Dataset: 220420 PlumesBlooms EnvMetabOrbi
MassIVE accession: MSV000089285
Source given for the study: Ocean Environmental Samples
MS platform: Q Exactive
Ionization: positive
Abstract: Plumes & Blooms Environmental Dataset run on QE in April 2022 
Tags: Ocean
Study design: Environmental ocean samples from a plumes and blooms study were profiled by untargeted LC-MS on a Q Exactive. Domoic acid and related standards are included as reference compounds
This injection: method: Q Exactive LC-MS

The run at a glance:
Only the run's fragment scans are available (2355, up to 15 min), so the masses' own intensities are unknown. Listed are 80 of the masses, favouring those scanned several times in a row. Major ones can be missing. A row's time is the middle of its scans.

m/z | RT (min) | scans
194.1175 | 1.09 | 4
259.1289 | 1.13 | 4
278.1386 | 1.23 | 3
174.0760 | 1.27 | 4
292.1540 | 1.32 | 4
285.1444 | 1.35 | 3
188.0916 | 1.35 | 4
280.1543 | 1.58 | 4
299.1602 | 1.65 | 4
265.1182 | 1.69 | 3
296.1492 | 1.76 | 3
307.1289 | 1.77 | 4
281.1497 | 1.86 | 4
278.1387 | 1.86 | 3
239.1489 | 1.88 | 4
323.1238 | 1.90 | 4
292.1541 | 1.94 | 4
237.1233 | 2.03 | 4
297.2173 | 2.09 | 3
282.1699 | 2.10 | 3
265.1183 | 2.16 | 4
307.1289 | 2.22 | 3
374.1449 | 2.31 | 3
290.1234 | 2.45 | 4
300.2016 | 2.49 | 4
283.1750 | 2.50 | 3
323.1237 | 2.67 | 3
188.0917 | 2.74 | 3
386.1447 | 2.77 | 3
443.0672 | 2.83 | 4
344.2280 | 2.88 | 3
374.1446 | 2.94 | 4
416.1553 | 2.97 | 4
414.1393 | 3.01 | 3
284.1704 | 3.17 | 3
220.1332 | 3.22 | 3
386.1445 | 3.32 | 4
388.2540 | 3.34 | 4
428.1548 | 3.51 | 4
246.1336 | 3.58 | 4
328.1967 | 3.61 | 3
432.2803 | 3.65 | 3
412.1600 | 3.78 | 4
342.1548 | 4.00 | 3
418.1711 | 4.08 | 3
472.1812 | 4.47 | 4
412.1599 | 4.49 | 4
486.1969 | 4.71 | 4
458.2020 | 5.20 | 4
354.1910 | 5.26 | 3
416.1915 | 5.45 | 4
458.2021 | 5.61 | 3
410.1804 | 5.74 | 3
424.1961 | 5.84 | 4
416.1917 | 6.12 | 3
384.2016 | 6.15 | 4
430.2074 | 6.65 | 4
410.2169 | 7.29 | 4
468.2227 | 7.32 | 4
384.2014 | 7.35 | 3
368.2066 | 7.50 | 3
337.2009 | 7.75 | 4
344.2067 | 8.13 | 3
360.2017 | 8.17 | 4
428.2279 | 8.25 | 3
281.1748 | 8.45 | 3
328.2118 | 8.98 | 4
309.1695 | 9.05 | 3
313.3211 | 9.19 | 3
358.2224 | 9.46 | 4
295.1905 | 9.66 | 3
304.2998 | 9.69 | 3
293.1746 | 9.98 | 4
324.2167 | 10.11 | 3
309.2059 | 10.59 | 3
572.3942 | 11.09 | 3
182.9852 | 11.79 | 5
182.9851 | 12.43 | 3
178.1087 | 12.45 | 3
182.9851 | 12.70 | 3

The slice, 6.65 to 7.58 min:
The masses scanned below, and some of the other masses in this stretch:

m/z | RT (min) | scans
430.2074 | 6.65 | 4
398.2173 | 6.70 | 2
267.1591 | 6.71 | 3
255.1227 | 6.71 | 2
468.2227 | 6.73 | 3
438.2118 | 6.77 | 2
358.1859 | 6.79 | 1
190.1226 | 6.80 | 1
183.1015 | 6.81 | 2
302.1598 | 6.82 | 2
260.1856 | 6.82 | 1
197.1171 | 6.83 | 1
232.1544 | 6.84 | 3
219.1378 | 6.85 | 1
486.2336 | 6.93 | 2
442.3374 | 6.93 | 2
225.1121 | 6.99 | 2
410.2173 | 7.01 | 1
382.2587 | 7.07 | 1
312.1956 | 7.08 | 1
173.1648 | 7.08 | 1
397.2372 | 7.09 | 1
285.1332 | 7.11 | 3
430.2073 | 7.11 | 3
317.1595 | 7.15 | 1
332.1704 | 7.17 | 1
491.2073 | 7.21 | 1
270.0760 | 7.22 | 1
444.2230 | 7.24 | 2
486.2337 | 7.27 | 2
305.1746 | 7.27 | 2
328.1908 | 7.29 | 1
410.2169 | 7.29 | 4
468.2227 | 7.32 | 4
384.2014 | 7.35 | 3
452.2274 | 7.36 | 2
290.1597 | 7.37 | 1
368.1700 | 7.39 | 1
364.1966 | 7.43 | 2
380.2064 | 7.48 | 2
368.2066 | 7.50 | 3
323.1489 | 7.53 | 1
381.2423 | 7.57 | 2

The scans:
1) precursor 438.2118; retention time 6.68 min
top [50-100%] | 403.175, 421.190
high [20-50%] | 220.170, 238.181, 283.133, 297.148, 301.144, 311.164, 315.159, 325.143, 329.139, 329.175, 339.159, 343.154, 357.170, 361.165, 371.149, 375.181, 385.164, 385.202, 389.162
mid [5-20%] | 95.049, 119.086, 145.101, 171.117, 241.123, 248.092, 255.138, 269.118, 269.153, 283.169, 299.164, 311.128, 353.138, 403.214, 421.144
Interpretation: Composition C22H32NO8+; not identified further. Estimated probability 1.00. Likely class: Prenol lipids.
Peak assignments:
- 95.049 C6H7O+
- 119.086 C9H11+
- 145.101 C11H13+
- 171.117 C13H15+
- 220.170 C14H22NO+
- 238.181 C14H24NO2+
- 241.123 C16H17O2+
- 248.092 C13H14NO4+
- 255.138 C17H19O2+
- 283.169 C19H23O2+
- 297.148 C19H21O3+
- 299.164 C19H23O3+
- 301.144 C18H21O4+
- 311.128 C19H19O4+
- 311.164 C20H23O3+
- 315.159 C19H23O4+
- 325.143 C20H21O4+
- 329.139 C19H21O5+
- 329.175 C20H25O4+
- 339.159 C21H23O4+
- 343.154 C20H23O5+
- 353.138 C21H21O5+
- 357.170 C21H25O5+
- 361.165 C20H25O6+ (C2H7NO2 lost)
- 371.149 C21H23O6+
- 375.181 C21H27O6+ (CH5NO2 lost)
- 385.164 C22H25O6+ (2 H2O + NH3 lost)
- 403.175 C22H27O7+ (H2O + NH3 lost)

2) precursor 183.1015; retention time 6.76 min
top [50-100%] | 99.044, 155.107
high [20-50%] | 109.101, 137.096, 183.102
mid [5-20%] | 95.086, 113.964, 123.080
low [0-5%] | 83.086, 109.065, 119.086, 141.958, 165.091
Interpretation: Composition C10H15O3+; not identified further. Estimated probability 1.00.
Peak assignments:
- 83.086 C6H11+
- 95.086 C7H11+ (C3H4O3 lost)
- 99.044 C5H7O2+ (C5H8O lost)
- 109.101 C8H13+ (C2H2O3 lost)
- 119.086 C9H11+ (CH2O2 + H2O lost)
- 123.080 C8H11O+ (C2H4O2 lost)
- 137.096 C9H13O+ (CH2O2 lost)
- 155.107 C9H15O2+ (CO lost)
- 165.091 C10H13O2+ (H2O lost)
- 183.102 precursor

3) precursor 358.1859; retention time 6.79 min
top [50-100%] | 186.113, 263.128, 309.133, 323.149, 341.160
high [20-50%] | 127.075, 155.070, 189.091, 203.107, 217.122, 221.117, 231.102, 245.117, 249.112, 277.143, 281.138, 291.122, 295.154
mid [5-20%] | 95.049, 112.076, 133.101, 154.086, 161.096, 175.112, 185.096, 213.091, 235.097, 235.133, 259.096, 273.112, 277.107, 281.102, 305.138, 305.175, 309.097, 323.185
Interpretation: Composition C17H28NO7+; not identified further. Estimated probability 0.98.
Peak assignments:
- 95.049 C6H7O+
- 127.075 C7H11O2+
- 133.101 C10H13+
- 154.086 C8H12NO2+
- 155.070 C8H11O3+
- 161.096 C11H13O+
- 175.112 C12H15O+
- 185.096 C13H13O+
- 186.113 C9H16NO3+
- 189.091 C12H13O2+
- 213.091 C14H13O2+
- 217.122 C14H17O2+
- 221.117 C13H17O3+
- 231.102 C14H15O3+
- 235.133 C14H19O3+
- 245.117 C15H17O3+
- 249.112 C14H17O4+
- 259.096 C15H15O4+
- 263.128 C15H19O4+
- 273.112 C16H17O4+
- 277.107 C15H17O5+
- 277.143 C16H21O4+
- 281.102 C14H17O6+
- 281.138 C15H21O5+ (C2H7NO2 lost)
- 291.122 C16H19O5+
- 295.154 C16H23O5+ (CH5NO2 lost)
- 305.138 C17H21O5+ (2 H2O + NH3 lost)
- 309.133 C16H21O6+
- 323.149 C17H23O6+ (H2O + NH3 lost)
- 341.160 C17H25O7+ (NH3 lost)

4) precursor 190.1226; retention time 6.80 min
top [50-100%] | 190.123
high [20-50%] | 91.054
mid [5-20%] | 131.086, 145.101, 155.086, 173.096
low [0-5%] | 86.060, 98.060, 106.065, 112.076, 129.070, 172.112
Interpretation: C12H16NO+; most likely C12H15NO as [M+H]+. No structure assigned. Estimated probability 0.96.
Peak assignments:
- 91.054 C7H7+ (C5H9NO lost)
- 98.060 C5H8NO+ (C7H8 lost)
- 129.070 C10H9+ (C2H7NO lost)
- 131.086 C10H11+ (C2H5NO lost)
- 145.101 C11H13+ (CH3NO lost)
- 155.086 C12H11+ (H2O + NH3 lost)
- 173.096 C12H13O+ (NH3 lost)
- 190.123 precursor

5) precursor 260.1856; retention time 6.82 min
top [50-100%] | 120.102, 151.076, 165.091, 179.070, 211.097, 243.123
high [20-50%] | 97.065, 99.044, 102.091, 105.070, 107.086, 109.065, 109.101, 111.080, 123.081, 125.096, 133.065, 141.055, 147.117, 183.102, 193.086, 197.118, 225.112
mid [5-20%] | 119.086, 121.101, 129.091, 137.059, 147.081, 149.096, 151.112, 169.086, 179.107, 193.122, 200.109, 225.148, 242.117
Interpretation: Best ion formula, uncertain: C13H26NO4+. Estimated probability 0.83.
Peak assignments:
- 97.065 C6H9O+
- 99.044 C5H7O2+
- 105.070 C8H9+
- 107.086 C8H11+
- 109.065 C7H9O+
- 109.101 C8H13+
- 111.080 C7H11O+
- 119.086 C9H11+
- 121.101 C9H13+
- 123.081 C8H11O+
- 125.096 C8H13O+
- 129.091 C7H13O2+
- 133.065 C9H9O+
- 137.059 C8H9O2+
- 141.055 C7H9O3+
- 147.081 C10H11O+
- 147.117 C11H15+
- 149.096 C10H13O+
- 151.112 C10H15O+
- 165.091 C10H13O2+
- 179.107 C11H15O2+
- 183.102 C10H15O3+
- 193.122 C12H17O2+
- 197.118 C11H17O3+
- 225.148 C13H21O3+ (H2O + NH3 lost)

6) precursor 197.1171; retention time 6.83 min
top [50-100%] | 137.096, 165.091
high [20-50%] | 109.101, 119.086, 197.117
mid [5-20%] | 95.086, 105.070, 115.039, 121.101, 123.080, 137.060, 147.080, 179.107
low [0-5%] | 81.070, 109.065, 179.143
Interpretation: Composition C11H17O3+; not identified further. Estimated probability 1.00.
Peak assignments:
- 95.086 C7H11+
- 105.070 C8H9+ (C3H8O3 lost)
- 109.065 C7H9O+ (C4H8O2 lost)
- 109.101 C8H13+ (C3H4O3 lost)
- 115.039 C5H7O3+ (C6H10 lost)
- 119.086 C9H11+ (C2H6O3 lost)
- 121.101 C9H13+ (C2H4O3 lost)
- 123.080 C8H11O+ (C3H6O2 lost)
- 137.060 C8H9O2+ (C3H8O lost)
- 137.096 C9H13O+ (C2H4O2 lost)
- 147.080 C10H11O+
- 165.091 C10H13O2+ (CH4O lost)
- 179.107 C11H15O2+ (H2O lost)
- 197.117 precursor

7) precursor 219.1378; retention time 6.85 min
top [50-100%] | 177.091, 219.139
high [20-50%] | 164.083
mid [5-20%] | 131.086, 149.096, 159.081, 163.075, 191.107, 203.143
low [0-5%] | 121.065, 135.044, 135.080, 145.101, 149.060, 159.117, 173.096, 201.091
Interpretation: Composition C14H19O2+; not identified further. Estimated probability 0.99.
Chance of each structure for C14H18O2 [M+H]+:
- 2,2,7,7-tetramethyl-3,6-dihydrofuro[3,2-g][1]benzofuran, CC1(C)Cc2ccc3c(c2O1)OC(C)(C)C3 (9%)
- 3,8-dimethyl-2,3,4,7,8,9-hexahydropyrano[2,3-g]chromene, CC1COc2cc3c(cc2C1)OCC(C)C3 (5%)
- 2,2-dimethyl-7-(2-methylprop-2-enoxy)-3H-1-benzofuran, C=C(C)COc1cccc2c1OC(C)(C)C2 (4%)
- none of these (82%)
Peak assignments:
- 121.065 C8H9O+ (C6H10O lost)
- 131.086 C10H11+ (C4H8O2 lost)
- 135.044 C8H7O2+ (C6H12 lost)
- 149.060 C9H9O2+ (C5H10 lost)
- 149.096 C10H13O+ (C4H6O lost)
- 159.081 C11H11O+ (C3H8O lost)
- 163.075 C10H11O2+ (C4H8 lost)
- 164.083 C10H12O2+•
- 177.091 C11H13O2+ (C3H6 lost)
- 191.107 C12H15O2+ (C2H4 lost)
- 219.139 precursor

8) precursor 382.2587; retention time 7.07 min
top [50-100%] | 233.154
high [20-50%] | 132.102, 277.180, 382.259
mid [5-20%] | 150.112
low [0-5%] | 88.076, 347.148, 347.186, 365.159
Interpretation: C21H36NO5+; most likely C21H35NO5 as [M+H]+. No structure assigned. Estimated probability 0.89. Likely class: Benzene and substituted derivatives.
Chance of each structure for C21H35NO5 [M+H]+:
- CC(C)(C)c1cc(C(=O)OCCN(CCO)CCO)cc(C(C)(C)C)c1O (in silico) (17%)
- none of these (83%)
Peak assignments:
- 132.102 C6H14NO2+
- 150.112 C6H16NO3+
- 233.154 C15H21O2+
- 277.180 C17H25O3+
- 382.259 precursor

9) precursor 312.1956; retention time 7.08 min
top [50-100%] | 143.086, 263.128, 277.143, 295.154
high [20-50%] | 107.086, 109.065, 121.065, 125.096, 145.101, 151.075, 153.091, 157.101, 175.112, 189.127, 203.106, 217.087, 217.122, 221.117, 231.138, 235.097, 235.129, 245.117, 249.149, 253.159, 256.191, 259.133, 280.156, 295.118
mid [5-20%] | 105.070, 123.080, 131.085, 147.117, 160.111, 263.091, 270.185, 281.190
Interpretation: Composition C20H26NO2+; not identified further. This ion alone may not settle the call. Estimated probability 0.97.
Peak assignments:
- 105.070 C8H9+
- 107.086 C8H11+
- 109.065 C7H9O+
- 121.065 C8H9O+
- 123.080 C8H11O+
- 125.096 C8H13O+
- 131.085 C10H11+
- 143.086 C11H11+
- 145.101 C11H13+
- 147.117 C11H15+
- 151.075 C9H11O2+
- 153.091 C9H13O2+
- 157.101 C12H13+
- 160.111 C11H14N+
- 175.112 C12H15O+
- 189.127 C13H17O+
- 203.106 C13H15O2+
- 217.122 C14H17O2+ (C6H9N lost)
- 231.138 C15H19O2+ (C5H7N lost)
- 253.159 C18H21O+ (C2H5NO lost)
- 270.185 C18H24NO+ (C2H2O lost)

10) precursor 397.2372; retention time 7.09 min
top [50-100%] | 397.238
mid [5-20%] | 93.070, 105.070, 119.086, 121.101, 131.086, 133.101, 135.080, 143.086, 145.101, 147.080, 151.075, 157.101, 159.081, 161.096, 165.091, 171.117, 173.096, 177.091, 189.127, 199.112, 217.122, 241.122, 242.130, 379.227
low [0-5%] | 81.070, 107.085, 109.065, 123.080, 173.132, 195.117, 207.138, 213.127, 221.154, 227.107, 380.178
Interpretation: Composition C25H33O4+; not identified further. Estimated probability 1.00. Likely class: Prenol lipids.
Peak assignments:
- 81.070 C6H9+
- 93.070 C7H9+
- 105.070 C8H9+
- 107.085 C8H11+
- 109.065 C7H9O+
- 119.086 C9H11+
- 121.101 C9H13+
- 123.080 C8H11O+
- 131.086 C10H11+
- 133.101 C10H13+
- 135.080 C9H11O+
- 143.086 C11H11+
- 145.101 C11H13+
- 147.080 C10H11O+
- 151.075 C9H11O2+
- 157.101 C12H13+
- 159.081 C11H11O+
- 161.096 C11H13O+
- 165.091 C10H13O2+
- 171.117 C13H15+
- 173.096 C12H13O+
- 173.132 C13H17+
- 177.091 C11H13O2+
- 189.127 C13H17O+
- 195.117 C15H15+
- 199.112 C14H15O+
- 207.138 C13H19O2+
- 213.127 C15H17O+
- 217.122 C14H17O2+
- 221.154 C14H21O2+
- 227.107 C15H15O2+
- 241.122 C16H17O2+
- 242.130 C16H18O2+•
- 379.227 C25H31O3+ (H2O lost)
- 397.238 precursor

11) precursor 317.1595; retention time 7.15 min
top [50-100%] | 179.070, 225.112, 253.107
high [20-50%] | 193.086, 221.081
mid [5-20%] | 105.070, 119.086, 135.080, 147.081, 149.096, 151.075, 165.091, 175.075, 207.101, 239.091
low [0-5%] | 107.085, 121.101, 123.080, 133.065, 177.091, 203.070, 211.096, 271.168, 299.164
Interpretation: C15H25O7+; most likely C15H24O7 as [M+H]+. No structure assigned. Estimated probability 0.90.
Peak assignments:
- 105.070 C8H9+
- 119.086 C9H11+
- 123.080 C8H11O+
- 135.080 C9H11O+
- 147.081 C10H11O+
- 149.096 C10H13O+
- 151.075 C9H11O2+
- 165.091 C10H13O2+
- 207.101 C12H15O3+
- 221.081 C12H13O4+
- 225.112 C12H17O4+ (C3H8O3 lost)
- 239.091 C12H15O5+
- 253.107 C13H17O5+

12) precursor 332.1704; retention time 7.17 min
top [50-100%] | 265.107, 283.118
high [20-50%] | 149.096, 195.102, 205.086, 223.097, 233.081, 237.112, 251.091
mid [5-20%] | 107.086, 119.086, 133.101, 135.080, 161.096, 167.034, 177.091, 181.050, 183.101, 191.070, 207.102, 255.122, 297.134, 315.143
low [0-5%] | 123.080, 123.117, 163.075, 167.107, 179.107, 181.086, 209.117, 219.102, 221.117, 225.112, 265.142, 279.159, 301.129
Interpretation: C15H26NO7+; most likely C15H22O7 as [M+NH4]+. No structure assigned. Estimated probability 0.99.
Peak assignments:
- 107.086 C8H11+
- 119.086 C9H11+
- 123.080 C8H11O+
- 133.101 C10H13+
- 135.080 C9H11O+
- 149.096 C10H13O+
- 161.096 C11H13O+
- 163.075 C10H11O2+
- 167.034 C8H7O4+
- 167.107 C10H15O2+
- 177.091 C11H13O2+
- 179.107 C11H15O2+
- 181.050 C9H9O4+
- 183.101 C10H15O3+
- 195.102 C11H15O3+
- 205.086 C12H13O3+
- 207.102 C12H15O3+
- 219.102 C13H15O3+
- 223.097 C12H15O4+
- 233.081 C13H13O4+
- 237.112 C13H17O4+
- 251.091 C13H15O5+
- 255.122 C13H19O5+ (C2H7NO2 lost)
- 265.107 C14H17O5+
- 283.118 C14H19O6+
- 297.134 C15H21O6+ (H2O + NH3 lost)
- 315.143 C15H23O7+ (NH3 lost)

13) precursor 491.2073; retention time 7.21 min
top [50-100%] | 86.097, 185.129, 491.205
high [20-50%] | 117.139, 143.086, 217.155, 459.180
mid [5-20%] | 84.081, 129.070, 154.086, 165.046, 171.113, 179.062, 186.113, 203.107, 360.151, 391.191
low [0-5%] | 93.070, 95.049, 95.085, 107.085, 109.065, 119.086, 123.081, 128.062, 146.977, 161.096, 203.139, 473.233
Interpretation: Best ion formula, uncertain: C23H37Cl2N2O5+. Estimated probability 0.75.
Peak assignments:
- 84.081 C5H10N+
- 86.097 C5H12N+
- 95.049 C6H7O+
- 117.139 C6H17N2+
- 129.070 C10H9+
- 143.086 C11H11+
- 154.086 C8H12NO2+
- 161.096 C11H13O+
- 165.046 C10H10Cl+
- 171.113 C8H15N2O2+
- 179.062 C11H12Cl+
- 185.129 C9H17N2O2+
- 186.113 C9H16NO3+
- 203.107 C13H15O2+
- 217.155 C10H21N2O3+
- 391.191 C19H33Cl2N2O2+
- 491.205 precursor

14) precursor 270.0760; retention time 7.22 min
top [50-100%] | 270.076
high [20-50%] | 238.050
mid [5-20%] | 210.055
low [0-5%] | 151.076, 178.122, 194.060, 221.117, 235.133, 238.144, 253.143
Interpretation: C15H12NO4+; most likely C15H11NO4 as [M+H]+. No structure assigned. Estimated probability 0.93.
Chance of each structure for C15H11NO4 [M+H]+:
- COC(=O)c1cccc2oc(-c3ccccc3O)nc12 (21%)
- Mycemycin A, COC(=O)c1cccc2c1NC(=O)c1ccccc1O2 (3%)
- none of these (76%)
Peak assignments:
- 194.060 C13H8NO+ (C2H4O3 lost)
- 210.055 C13H8NO2+ (C2H4O2 lost)
- 238.050 C14H8NO3+ (CH4O lost)
- 270.076 precursor

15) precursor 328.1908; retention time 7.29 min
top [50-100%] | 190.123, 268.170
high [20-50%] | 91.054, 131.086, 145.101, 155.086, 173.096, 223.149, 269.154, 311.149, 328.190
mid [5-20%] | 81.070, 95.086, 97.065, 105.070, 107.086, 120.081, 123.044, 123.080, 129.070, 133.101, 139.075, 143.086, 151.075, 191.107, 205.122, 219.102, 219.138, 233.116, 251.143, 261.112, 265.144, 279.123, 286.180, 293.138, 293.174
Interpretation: Best ion formula, uncertain: C20H26NO3+. Estimated probability 0.52.
Peak assignments:
- 81.070 C6H9+
- 91.054 C7H7+
- 95.086 C7H11+
- 97.065 C6H9O+
- 105.070 C8H9+
- 107.086 C8H11+
- 120.081 C8H10N+
- 123.044 C7H7O2+
- 123.080 C8H11O+
- 129.070 C10H9+
- 131.086 C10H11+
- 133.101 C10H13+
- 139.075 C8H11O2+
- 143.086 C11H11+
- 145.101 C11H13+
- 151.075 C9H11O2+
- 155.086 C12H11+
- 173.096 C12H13O+
- 190.123 C12H16NO+
- 191.107 C12H15O2+
- 205.122 C13H17O2+
- 219.102 C13H15O3+
- 219.138 C14H19O2+
- 223.149 C17H19+
- 251.143 C18H19O+ (C2H7NO2 lost)
- 268.170 C18H22NO+ (C2H4O2 lost)
- 269.154 C18H21O2+ (C2H5NO lost)
- 286.180 C18H24NO2+ (C2H2O lost)
- 328.190 precursor

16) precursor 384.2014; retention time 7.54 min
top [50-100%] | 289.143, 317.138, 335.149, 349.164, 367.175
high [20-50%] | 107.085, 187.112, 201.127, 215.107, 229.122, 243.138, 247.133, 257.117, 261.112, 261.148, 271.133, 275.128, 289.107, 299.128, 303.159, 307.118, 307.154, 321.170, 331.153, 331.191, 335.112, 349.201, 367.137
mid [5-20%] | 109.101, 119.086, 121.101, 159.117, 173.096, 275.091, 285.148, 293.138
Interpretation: C19H30NO7+; most likely C19H26O7 as [M+NH4]+. No structure assigned. Estimated probability 0.96.
Peak assignments:
- 107.085 C8H11+
- 109.101 C8H13+
- 119.086 C9H11+
- 121.101 C9H13+
- 159.117 C12H15+
- 173.096 C12H13O+
- 187.112 C13H15O+
- 201.127 C14H17O+
- 243.138 C16H19O2+
- 247.133 C15H19O3+
- 257.117 C16H17O3+
- 261.148 C16H21O3+
- 271.133 C17H19O3+
- 275.128 C16H19O4+
- 285.148 C18H21O3+
- 289.107 C16H17O5+
- 289.143 C17H21O4+
- 293.138 C16H21O5+ (C3H9NO2 lost)
- 299.128 C18H19O4+
- 303.159 C18H23O4+
- 307.118 C16H19O6+
- 307.154 C17H23O5+ (C2H7NO2 lost)
- 317.138 C18H21O5+
- 321.170 C18H25O5+ (CH5NO2 lost)
- 331.153 C19H23O5+ (2 H2O + NH3 lost)
- 335.149 C18H23O6+
- 349.164 C19H25O6+ (H2O + NH3 lost)
- 367.175 C19H27O7+ (NH3 lost)

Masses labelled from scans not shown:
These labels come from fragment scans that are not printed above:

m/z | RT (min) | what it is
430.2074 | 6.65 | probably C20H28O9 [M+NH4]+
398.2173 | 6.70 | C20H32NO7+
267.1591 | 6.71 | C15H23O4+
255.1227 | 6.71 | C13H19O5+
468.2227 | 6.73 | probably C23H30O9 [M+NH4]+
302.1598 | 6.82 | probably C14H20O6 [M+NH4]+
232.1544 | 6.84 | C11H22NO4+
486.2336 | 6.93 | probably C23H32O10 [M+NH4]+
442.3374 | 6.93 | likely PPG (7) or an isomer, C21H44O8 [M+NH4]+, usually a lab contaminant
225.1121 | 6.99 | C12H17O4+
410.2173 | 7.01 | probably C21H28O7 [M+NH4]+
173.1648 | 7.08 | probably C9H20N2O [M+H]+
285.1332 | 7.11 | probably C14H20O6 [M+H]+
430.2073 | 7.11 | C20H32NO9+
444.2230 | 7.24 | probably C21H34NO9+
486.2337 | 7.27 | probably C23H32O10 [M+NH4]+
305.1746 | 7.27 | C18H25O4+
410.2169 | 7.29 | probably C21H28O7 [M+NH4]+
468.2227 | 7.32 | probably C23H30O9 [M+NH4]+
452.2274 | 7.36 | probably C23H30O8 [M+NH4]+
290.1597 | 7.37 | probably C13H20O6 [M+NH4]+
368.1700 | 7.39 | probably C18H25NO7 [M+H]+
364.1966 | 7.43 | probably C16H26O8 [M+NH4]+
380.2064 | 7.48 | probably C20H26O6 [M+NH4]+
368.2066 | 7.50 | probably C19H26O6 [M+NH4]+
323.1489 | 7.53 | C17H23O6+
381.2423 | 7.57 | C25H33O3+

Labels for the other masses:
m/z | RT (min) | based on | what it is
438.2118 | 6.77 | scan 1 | C22H32NO8+
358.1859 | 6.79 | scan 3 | C17H28NO7+
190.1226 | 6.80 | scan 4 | probably C12H15NO [M+H]+
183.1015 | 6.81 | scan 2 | C10H15O3+
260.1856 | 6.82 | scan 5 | tentatively C13H26NO4+
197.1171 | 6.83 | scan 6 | C11H17O3+
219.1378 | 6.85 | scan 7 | C14H19O2+
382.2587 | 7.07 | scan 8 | probably C21H35NO5 [M+H]+
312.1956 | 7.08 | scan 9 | probably C20H26NO2+
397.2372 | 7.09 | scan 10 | C25H33O4+
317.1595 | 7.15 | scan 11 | probably C15H24O7 [M+H]+
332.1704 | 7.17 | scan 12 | probably C15H22O7 [M+NH4]+
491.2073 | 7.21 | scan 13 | tentatively C23H37Cl2N2O5+
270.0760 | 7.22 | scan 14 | probably C15H11NO4 [M+H]+
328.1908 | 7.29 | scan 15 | tentatively C20H26NO3+
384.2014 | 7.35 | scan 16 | probably C19H26O7 [M+NH4]+